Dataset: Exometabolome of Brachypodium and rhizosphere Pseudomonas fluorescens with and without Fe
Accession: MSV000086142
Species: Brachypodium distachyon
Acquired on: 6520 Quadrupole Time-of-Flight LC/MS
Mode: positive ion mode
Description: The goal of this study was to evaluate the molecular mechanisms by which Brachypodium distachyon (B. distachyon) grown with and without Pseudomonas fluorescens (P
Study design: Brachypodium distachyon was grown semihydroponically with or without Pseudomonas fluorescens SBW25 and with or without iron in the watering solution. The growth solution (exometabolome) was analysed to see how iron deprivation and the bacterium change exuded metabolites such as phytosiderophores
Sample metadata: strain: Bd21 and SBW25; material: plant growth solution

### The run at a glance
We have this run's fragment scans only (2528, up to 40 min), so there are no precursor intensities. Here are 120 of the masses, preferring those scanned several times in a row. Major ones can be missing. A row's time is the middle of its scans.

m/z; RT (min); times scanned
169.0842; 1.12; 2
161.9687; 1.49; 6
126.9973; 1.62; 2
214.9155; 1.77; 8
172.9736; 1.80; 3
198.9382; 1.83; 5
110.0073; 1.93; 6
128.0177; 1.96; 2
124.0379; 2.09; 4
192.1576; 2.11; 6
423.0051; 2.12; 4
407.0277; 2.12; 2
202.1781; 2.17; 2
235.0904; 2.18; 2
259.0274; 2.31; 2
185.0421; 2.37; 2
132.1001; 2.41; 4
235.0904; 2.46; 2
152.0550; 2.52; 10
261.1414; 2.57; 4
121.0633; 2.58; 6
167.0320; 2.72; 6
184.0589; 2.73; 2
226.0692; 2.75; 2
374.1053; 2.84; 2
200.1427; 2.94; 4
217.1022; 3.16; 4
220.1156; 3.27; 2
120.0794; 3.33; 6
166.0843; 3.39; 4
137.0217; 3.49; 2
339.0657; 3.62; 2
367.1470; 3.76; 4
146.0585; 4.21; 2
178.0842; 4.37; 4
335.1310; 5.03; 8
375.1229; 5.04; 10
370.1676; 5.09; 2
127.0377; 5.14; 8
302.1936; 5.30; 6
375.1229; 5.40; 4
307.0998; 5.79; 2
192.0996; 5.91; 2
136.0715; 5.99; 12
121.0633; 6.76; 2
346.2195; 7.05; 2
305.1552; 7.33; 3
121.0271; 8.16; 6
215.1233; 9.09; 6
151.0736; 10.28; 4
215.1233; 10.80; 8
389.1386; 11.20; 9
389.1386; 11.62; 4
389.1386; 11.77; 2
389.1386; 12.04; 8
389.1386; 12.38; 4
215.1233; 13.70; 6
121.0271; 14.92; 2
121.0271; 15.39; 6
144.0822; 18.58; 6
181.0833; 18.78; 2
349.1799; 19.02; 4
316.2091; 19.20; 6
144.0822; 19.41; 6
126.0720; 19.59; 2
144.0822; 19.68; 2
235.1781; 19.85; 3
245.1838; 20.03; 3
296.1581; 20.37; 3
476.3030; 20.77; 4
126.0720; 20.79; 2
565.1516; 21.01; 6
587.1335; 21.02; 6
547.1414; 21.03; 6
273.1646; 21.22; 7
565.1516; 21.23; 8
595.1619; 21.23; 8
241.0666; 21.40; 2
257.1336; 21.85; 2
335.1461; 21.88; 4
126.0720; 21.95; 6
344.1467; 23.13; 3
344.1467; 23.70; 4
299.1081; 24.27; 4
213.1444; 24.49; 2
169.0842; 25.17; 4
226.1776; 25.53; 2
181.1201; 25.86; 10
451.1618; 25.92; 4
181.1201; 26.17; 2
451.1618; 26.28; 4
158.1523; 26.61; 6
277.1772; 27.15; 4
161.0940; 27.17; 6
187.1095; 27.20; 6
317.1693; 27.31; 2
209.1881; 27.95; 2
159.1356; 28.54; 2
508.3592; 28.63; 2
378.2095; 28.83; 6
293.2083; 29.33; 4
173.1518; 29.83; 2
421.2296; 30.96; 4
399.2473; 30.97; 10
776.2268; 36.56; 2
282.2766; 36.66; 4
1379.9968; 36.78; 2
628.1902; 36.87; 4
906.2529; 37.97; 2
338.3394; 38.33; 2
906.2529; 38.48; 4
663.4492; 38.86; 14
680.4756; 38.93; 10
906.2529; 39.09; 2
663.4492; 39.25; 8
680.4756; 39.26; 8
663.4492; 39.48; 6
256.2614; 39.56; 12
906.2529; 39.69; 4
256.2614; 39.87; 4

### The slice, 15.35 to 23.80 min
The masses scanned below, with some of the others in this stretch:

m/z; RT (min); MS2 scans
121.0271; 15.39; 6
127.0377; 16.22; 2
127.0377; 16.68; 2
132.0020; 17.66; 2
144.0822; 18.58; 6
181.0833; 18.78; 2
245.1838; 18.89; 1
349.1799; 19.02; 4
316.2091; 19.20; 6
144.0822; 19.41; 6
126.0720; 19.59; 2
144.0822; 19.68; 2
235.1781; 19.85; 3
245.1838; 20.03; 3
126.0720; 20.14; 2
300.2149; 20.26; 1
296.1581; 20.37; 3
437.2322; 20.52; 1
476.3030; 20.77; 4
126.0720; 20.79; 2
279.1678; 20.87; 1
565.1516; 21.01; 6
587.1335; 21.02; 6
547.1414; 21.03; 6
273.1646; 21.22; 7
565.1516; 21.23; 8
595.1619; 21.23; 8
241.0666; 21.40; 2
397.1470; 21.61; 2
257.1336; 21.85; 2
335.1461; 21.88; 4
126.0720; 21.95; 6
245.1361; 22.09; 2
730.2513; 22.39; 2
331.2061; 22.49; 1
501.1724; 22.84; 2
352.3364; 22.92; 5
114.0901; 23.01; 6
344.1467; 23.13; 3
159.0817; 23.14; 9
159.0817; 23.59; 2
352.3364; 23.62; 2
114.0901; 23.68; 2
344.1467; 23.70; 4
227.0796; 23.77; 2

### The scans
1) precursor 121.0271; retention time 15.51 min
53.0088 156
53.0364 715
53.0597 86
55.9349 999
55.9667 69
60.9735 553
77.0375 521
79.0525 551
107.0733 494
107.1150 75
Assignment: Ion formula probably C7H5O2+. This scan alone may not settle the call. Some main peaks are unassigned, so the spectrum may be mixed.

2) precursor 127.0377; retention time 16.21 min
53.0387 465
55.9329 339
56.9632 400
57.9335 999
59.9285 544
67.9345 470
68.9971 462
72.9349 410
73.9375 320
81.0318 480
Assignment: Ion formula probably C6H7O3+. Some main peaks are unassigned, so the spectrum may be mixed.

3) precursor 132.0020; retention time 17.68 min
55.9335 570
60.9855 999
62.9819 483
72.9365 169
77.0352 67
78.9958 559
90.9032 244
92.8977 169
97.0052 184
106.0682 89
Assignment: Reads as inorganic or metal-containing ion. (p = 0.80)

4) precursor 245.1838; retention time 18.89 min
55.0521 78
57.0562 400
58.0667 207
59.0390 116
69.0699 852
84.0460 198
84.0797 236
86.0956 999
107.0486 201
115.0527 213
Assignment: C12H25N2O3+; most likely C12H24N2O3 as [M+H]+. No structure assigned. (p = 0.71). Likely class: Carboxylic acids and derivatives.
Fragment ions: 115.0527 C9H7+; 107.0486 C7H7O+; 86.0956 C5H12N+; 84.0797 C5H10N+; 69.0699 C5H9+

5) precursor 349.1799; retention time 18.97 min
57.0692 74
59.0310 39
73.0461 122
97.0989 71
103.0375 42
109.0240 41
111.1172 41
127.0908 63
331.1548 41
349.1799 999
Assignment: Low-mass fragments fit 103.0375 C4H7O3+, 57.0692 C4H9+. No formula scored well. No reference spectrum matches.

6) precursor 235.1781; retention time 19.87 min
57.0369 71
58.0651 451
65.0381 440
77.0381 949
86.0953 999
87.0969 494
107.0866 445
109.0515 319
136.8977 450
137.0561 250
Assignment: C14H23N2O+; most likely C14H22N2O as [M+H]+. No structure assigned. (p = 0.98). Likely class: Benzene and substituted derivatives.
Fragment ions: 109.0515 C6H7NO+•; 86.0953 C5H12N+; 77.0381 C6H5+; 65.0381 C5H5+; 58.0651 C3H8N+

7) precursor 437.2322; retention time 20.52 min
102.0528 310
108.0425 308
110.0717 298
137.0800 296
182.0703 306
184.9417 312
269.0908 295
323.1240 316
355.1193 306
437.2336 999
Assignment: Ion formula probably C18H38NaO10+. Another ion of the same compound would help confirm this.

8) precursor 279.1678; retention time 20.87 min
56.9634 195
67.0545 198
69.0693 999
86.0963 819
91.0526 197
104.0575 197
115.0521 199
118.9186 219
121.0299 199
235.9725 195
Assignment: C15H23N2O3+; most likely C15H22N2O3 as [M+H]+. No structure assigned. (p = 0.94).
Fragment ions: 91.0526 C7H7+; 86.0963 C5H12N+; 69.0693 C5H9+; 67.0545 C5H7+
Possible structures for C15H22N2O3 [M+H]+ (probability): H-Ile-Phe, CCC(C)C(N)C(=O)NC(Cc1ccccc1)C(=O)O, p=0.11; other, p=0.89

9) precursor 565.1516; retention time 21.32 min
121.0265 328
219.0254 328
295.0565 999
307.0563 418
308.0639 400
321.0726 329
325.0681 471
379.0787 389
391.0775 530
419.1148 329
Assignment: No formula scored well. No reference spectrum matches.

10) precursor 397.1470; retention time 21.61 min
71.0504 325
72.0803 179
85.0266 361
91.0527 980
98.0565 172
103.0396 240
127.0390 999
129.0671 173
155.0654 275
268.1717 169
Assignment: Low-mass fragments fit 72.0803 C4H10N+. No formula scored well. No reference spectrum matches.

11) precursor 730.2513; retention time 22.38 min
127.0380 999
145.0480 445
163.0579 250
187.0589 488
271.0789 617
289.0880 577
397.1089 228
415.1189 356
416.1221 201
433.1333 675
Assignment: Ion formula probably C32H44NO18+. (p = 0.80).
Fragment ions: 415.1189 C18H23O11+; 397.1089 C18H21O10+; 289.0880 C12H17O8+; 271.0789 C12H15O7+; 187.0589 C8H11O5+; 163.0579 C6H11O5+; 145.0480 C6H9O4+; 127.0380 C6H7O3+

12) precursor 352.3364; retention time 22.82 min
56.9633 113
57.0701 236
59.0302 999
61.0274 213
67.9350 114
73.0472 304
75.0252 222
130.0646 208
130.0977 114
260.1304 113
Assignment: Low-mass fragments fit 130.0646 C9H8N+, 61.0274 C2H5O2+, 57.0701 C4H9+. Possible markers: 130.0646 (indole methylene). No formula scored well. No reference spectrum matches.

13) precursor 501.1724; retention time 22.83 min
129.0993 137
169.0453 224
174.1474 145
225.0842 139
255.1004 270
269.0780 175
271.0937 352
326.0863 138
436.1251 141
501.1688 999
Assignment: No formula scored well. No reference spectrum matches.

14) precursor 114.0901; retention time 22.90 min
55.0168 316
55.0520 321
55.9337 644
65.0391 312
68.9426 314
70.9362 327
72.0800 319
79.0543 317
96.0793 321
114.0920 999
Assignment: Precursor loses H2O to 96.0793, H2O + NH3 to 79.0543, C2H2O to 72.0800, C3H9N to 55.0168. Low-mass fragments fit 96.0793 C6H10N+, 72.0800 C4H10N+, 55.0168 C3H3O+. No formula scored well. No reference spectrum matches.

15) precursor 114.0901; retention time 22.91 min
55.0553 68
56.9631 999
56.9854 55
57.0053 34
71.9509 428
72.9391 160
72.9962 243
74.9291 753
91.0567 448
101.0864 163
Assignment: Ion formula C6H12NO+; adduct and structure open. This scan alone may not settle the call. Some main peaks are unassigned, so the spectrum may be mixed.

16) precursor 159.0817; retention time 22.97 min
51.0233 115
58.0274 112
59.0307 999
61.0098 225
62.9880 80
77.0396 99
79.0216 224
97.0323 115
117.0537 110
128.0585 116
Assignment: Low-mass fragments fit 51.0233 C4H3+. No formula scored well. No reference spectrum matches.

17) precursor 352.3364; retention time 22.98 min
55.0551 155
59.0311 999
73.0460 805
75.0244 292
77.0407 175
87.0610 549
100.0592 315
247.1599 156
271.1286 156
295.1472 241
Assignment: No formula scored well. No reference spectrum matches.

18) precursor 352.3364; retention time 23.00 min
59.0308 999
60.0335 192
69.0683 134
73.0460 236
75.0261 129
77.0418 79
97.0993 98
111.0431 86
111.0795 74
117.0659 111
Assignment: Low-mass fragments fit 69.0683 C5H9+. No formula scored well. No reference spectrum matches.

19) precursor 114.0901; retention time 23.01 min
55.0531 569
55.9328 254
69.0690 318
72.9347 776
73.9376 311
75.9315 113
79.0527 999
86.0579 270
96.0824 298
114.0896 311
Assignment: Ion formula C6H12NO+; adduct and structure open. This scan alone may not settle the call.

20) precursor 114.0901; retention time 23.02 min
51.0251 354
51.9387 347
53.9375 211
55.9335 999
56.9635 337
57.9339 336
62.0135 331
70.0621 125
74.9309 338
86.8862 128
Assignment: Ion formula probably C6H12NO+. Some main peaks are unassigned, so the spectrum may be mixed.

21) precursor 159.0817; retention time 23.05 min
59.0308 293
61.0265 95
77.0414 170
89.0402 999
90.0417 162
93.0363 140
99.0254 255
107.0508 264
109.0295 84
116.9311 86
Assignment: Tentative formulas, best first: C8H15OS+ 0.38. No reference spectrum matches.

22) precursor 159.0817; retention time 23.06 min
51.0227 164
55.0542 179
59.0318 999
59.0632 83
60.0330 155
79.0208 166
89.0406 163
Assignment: Low-mass fragments fit 51.0227 C4H3+. No formula scored well. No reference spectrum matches.

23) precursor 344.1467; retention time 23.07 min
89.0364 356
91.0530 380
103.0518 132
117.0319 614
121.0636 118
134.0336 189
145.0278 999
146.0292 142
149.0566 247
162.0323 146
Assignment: Tentatively n-feruloyl-3-methoxytyramine, COc1cc(C=CC(=O)NCCc2ccc(O)c(OC)c2)ccc1O (C19H21NO5, [M+H]+). (p = 0.60). Likely class: Cinnamic acids and derivatives.
Fragment ions: 145.0278 C9H5O2+; 121.0636 C8H9O+; 117.0319 C8H5O+; 91.0530 C7H7+
Possible structures for C19H21NO5 [M+H]+ (probability): n-feruloyl-3-methoxytyramine, COc1cc(C=CC(=O)NCCc2ccc(O)c(OC)c2)ccc1O, p=0.60; other, p=0.40

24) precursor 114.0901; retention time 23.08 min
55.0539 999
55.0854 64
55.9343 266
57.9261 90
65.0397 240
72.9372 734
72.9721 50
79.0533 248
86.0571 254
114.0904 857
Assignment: Ion formula probably C6H12NO+.

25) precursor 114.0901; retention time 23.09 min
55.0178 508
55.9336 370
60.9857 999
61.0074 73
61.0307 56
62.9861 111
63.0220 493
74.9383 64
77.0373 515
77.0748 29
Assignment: Ion formula probably C6H12NO+. This scan alone may not settle the call. Some main peaks are unassigned, so the spectrum may be mixed.

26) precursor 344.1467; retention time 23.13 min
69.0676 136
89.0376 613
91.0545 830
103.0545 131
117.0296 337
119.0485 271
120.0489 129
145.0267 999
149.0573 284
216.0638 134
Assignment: Tentatively n-feruloyl-3-methoxytyramine, COc1cc(C=CC(=O)NCCc2ccc(O)c(OC)c2)ccc1O (C19H21NO5, [M+H]+). (p = 0.59). Likely class: Cinnamic acids and derivatives.
Fragment ions: 216.0638 C12H10NO3+; 145.0267 C9H5O2+; 119.0485 C8H7O+; 91.0545 C7H7+; 89.0376 C7H5+
Possible structures for C19H21NO5 [M+H]+ (probability): n-feruloyl-3-methoxytyramine, COc1cc(C=CC(=O)NCCc2ccc(O)c(OC)c2)ccc1O, p=0.59; other, p=0.41

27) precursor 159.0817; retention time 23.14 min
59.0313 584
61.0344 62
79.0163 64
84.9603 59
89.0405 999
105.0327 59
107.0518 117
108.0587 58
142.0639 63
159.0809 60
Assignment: No formula scored well. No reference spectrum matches.

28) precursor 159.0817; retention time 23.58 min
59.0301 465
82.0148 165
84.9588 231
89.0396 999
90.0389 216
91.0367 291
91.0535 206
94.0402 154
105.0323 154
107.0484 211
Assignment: No formula scored well. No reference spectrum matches.

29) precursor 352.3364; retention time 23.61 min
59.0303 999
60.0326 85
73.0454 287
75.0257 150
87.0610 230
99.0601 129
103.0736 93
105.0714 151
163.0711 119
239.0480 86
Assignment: No formula scored well. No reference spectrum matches.

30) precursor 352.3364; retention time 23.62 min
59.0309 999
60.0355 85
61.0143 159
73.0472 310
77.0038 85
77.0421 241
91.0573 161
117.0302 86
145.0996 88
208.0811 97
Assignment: Low-mass fragments fit 145.0996 C11H13+. No formula scored well. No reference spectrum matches.

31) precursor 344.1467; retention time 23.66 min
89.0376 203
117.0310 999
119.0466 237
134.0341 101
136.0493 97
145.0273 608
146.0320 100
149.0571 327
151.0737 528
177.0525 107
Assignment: Ion formula C19H22NO5+; adduct and structure open. This scan alone may not settle the call. Some main peaks are unassigned, so the spectrum may be mixed.

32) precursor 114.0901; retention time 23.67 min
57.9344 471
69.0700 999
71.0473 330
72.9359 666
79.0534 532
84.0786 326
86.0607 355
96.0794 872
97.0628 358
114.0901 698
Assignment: C6H12NO+; most likely C6H11NO as [M+H]+. No structure assigned. This scan alone may not settle the call. (p = 0.81).
Fragment ions: 114.0901 precursor; 96.0794 C6H10N+ (loss of H2O); 79.0534 C6H7+ (loss of H2O + NH3); 69.0700 C5H9+ (loss of CH3NO)

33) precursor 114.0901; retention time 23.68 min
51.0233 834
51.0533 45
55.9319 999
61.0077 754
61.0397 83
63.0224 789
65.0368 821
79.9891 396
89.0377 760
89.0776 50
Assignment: Ion formula probably C6H12NO+. Some main peaks are unassigned, so the spectrum may be mixed.

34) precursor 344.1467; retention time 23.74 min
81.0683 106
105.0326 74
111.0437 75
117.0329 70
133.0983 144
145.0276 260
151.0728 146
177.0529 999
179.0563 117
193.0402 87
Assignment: Likely n-feruloyl-3-methoxytyramine, COc1cc(C=CC(=O)NCCc2ccc(O)c(OC)c2)ccc1O or a close isomer (C19H21NO5, [M+H]+). (p = 0.90). Likely class: Cinnamic acids and derivatives.
Fragment ions: 179.0563 C9H9NO3+•; 177.0529 C10H9O3+; 145.0276 C9H5O2+; 117.0329 C8H5O+; 111.0437 C6H7O2+; 105.0326 C7H5O+; 81.0683 C6H9+
Possible structures for C19H21NO5 [M+H]+ (probability): n-feruloyl-3-methoxytyramine, COc1cc(C=CC(=O)NCCc2ccc(O)c(OC)c2)ccc1O, p=0.32; COc1ccc(C=CC(=O)NCCc2ccc(O)c(OC)c2)cc1O, p=0.22; COc1cc(C=CC(=O)NCCc2ccc(O)c(CO)c2)ccc1O, p=0.11; COc1cc(C=CC(=O)NCCc2ccc(O)cc2OC)ccc1O, p=0.10; COc1ccc(C=CC(=O)NCCc2ccc(OC)c(O)c2)cc1O, p=0.09; other, p=0.16

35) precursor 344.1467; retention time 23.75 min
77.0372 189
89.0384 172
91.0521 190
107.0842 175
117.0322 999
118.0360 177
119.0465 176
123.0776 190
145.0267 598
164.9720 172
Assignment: Tentatively n-feruloyl-3-methoxytyramine, COc1cc(C=CC(=O)NCCc2ccc(O)c(OC)c2)ccc1O (C19H21NO5, [M+H]+). (p = 0.56). Likely class: Cinnamic acids and derivatives.
Fragment ions: 145.0267 C9H5O2+; 117.0322 C8H5O+; 107.0842 C8H11+; 89.0384 C7H5+; 77.0372 C6H5+
Possible structures for C19H21NO5 [M+H]+ (probability): n-feruloyl-3-methoxytyramine, COc1cc(C=CC(=O)NCCc2ccc(O)c(OC)c2)ccc1O, p=0.56; COc1ccc(C=CC(=O)NCCc2ccc(O)c(OC)c2)cc1O, p=0.12; COc1cc(C=CC(=O)NCC(OC)c2ccc(O)cc2)ccc1O, p=0.05; COc1cc(C=CC(=O)NCCc2ccc(O)c(CO)c2)ccc1O, p=0.05; other, p=0.22

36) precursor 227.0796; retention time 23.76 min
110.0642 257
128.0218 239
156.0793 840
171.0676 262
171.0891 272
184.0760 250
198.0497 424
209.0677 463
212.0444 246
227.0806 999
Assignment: C13H11N2O2+; most likely C13H10N2O2 as [M+H]+. No structure assigned.

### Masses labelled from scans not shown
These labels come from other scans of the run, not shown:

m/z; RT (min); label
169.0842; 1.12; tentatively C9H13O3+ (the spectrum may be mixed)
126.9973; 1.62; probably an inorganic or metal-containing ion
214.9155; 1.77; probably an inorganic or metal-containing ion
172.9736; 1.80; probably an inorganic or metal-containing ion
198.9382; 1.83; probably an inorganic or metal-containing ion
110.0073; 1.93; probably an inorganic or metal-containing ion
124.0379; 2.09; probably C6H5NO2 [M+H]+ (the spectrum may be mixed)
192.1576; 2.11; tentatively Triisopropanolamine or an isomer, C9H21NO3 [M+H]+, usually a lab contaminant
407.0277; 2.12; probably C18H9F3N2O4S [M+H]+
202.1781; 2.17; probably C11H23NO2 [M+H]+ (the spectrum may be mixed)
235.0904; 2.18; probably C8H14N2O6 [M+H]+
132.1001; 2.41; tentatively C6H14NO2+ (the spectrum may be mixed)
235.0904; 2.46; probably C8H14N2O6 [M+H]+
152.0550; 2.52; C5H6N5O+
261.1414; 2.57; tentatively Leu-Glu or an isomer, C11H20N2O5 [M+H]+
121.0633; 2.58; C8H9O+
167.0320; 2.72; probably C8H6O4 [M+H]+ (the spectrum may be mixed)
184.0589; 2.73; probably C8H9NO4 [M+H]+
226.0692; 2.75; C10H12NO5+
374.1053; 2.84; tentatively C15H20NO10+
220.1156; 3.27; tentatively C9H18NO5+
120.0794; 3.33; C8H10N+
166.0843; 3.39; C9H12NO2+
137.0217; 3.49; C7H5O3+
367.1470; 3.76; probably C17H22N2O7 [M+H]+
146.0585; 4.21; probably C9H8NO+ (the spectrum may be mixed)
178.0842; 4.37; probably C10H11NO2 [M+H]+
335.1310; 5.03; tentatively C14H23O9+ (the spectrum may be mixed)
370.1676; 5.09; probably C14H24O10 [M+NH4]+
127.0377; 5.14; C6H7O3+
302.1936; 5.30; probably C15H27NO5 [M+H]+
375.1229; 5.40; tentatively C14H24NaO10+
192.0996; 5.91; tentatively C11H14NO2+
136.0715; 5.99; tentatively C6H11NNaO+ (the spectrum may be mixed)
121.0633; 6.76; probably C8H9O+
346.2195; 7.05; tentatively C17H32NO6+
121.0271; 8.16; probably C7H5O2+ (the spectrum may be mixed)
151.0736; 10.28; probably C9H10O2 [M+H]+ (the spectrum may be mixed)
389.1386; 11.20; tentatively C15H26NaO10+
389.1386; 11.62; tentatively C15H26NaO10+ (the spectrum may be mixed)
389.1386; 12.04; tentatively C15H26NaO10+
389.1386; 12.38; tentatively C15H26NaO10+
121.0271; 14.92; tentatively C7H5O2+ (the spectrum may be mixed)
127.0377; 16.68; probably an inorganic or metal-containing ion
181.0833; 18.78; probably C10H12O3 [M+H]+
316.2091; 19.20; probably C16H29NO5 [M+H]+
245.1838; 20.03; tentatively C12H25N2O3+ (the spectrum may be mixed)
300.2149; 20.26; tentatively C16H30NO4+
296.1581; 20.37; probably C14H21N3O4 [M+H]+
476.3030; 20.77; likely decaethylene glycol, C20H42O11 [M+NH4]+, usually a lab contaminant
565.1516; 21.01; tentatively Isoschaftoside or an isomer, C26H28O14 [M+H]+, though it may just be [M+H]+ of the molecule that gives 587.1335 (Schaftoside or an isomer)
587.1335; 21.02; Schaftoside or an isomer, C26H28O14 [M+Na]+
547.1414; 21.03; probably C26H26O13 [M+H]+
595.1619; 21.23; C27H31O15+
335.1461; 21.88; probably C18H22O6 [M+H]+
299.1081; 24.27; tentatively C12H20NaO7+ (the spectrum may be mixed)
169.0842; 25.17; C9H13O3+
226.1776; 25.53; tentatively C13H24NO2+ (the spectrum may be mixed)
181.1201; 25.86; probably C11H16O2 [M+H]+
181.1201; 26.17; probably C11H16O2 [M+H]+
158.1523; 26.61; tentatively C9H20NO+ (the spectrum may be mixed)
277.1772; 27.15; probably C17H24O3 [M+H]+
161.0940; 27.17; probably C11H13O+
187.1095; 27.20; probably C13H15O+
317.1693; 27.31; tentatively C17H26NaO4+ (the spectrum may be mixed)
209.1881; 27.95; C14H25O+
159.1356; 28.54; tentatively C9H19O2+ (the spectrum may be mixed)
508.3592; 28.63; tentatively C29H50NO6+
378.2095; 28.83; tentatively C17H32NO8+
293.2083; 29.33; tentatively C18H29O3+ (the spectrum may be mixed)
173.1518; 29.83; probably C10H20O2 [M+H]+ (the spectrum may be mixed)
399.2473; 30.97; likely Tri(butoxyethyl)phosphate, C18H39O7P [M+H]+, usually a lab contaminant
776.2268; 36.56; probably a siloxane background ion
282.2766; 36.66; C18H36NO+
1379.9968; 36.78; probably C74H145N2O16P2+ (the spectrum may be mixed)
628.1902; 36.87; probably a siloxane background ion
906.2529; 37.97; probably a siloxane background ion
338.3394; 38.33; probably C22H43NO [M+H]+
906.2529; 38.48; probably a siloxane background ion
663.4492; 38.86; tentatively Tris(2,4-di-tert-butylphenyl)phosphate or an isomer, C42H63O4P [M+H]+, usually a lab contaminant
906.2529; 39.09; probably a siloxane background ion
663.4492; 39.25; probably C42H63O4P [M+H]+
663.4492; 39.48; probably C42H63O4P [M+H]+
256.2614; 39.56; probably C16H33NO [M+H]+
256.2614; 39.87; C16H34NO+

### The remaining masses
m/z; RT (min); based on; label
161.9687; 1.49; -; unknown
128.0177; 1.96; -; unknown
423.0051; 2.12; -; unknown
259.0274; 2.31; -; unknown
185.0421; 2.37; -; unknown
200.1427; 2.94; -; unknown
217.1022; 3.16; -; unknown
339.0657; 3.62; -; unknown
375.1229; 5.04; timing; probably [M+Na]+ of the molecule that gives 370.1676 (C14H24O10)
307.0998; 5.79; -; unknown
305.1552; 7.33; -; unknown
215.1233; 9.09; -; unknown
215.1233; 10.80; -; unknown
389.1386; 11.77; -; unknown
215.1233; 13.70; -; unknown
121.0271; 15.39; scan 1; tentatively C7H5O2+ (the spectrum may be mixed)
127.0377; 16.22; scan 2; tentatively C6H7O3+ (the spectrum may be mixed)
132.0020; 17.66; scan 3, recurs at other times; probably an inorganic or metal-containing ion (perhaps background, or a peak's tail)
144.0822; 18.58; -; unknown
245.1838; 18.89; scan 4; probably C12H24N2O3 [M+H]+
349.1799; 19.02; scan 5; unknown
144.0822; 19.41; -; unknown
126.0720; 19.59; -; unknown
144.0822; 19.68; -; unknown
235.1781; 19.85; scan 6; probably C14H22N2O [M+H]+
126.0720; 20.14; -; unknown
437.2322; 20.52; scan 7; tentatively C18H38NaO10+
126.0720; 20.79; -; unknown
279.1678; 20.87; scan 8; probably C15H22N2O3 [M+H]+
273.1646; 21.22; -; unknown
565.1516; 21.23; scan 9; unknown
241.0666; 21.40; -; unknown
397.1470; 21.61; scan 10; unknown
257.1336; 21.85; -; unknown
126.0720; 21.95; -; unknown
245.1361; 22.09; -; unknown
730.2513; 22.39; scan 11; tentatively C32H44NO18+
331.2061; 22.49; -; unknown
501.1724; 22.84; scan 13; unknown
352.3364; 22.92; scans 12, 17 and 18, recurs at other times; unknown (perhaps background, or a peak's tail)
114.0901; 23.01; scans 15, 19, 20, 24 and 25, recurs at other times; probably C6H12NO+ (the spectrum may be mixed) (perhaps background, or a peak's tail)
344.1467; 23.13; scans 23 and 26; tentatively n-feruloyl-3-methoxytyramine, C19H21NO5 [M+H]+
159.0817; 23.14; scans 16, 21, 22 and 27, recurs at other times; unknown (perhaps background, or a peak's tail)
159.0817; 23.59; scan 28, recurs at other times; unknown (perhaps background, or a peak's tail)
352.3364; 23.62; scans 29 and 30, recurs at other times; unknown (perhaps background, or a peak's tail)
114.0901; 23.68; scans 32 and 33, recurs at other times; probably C6H11NO [M+H]+ (perhaps background, or a peak's tail)
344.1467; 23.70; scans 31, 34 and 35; likely n-feruloyl-3-methoxytyramine or an isomer, C19H21NO5 [M+H]+
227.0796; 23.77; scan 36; probably C13H10N2O2 [M+H]+
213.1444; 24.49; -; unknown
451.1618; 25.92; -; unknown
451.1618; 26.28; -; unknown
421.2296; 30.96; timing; probably [M+Na]+ of the molecule that gives 399.2473 (likely Tri(butoxyethyl)phosphate), usually a lab contaminant
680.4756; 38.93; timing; probably [M+NH4]+ of the molecule that gives 663.4492 (tentatively Tris(2,4-di-tert-butylphenyl)phosphate or an isomer), usually a lab contaminant
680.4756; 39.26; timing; probably [M+NH4]+ of the molecule that gives 663.4492 (C42H63O4P)
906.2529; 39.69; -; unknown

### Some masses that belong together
- At 5.09 min, 2 masses probably come from one molecule, C14H24O10: 370.1676 [M+NH4]+ and 375.1229 [M+Na]+.
- At 30.97 min, 2 masses probably come from one molecule, likely Tri(butoxyethyl)phosphate (C18H39O7P), usually a lab contaminant: 399.2473 [M+H]+ and 421.2296 [M+Na]+.
- At 38.86 min, 2 masses probably come from one molecule, tentatively Tris(2,4-di-tert-butylphenyl)phosphate or an isomer (C42H63O4P), usually a lab contaminant: 663.4492 [M+H]+ and 680.4756 [M+NH4]+.
- At 39.25 min, 2 masses probably come from one molecule, C42H63O4P: 663.4492 [M+H]+ and 680.4756 [M+NH4]+.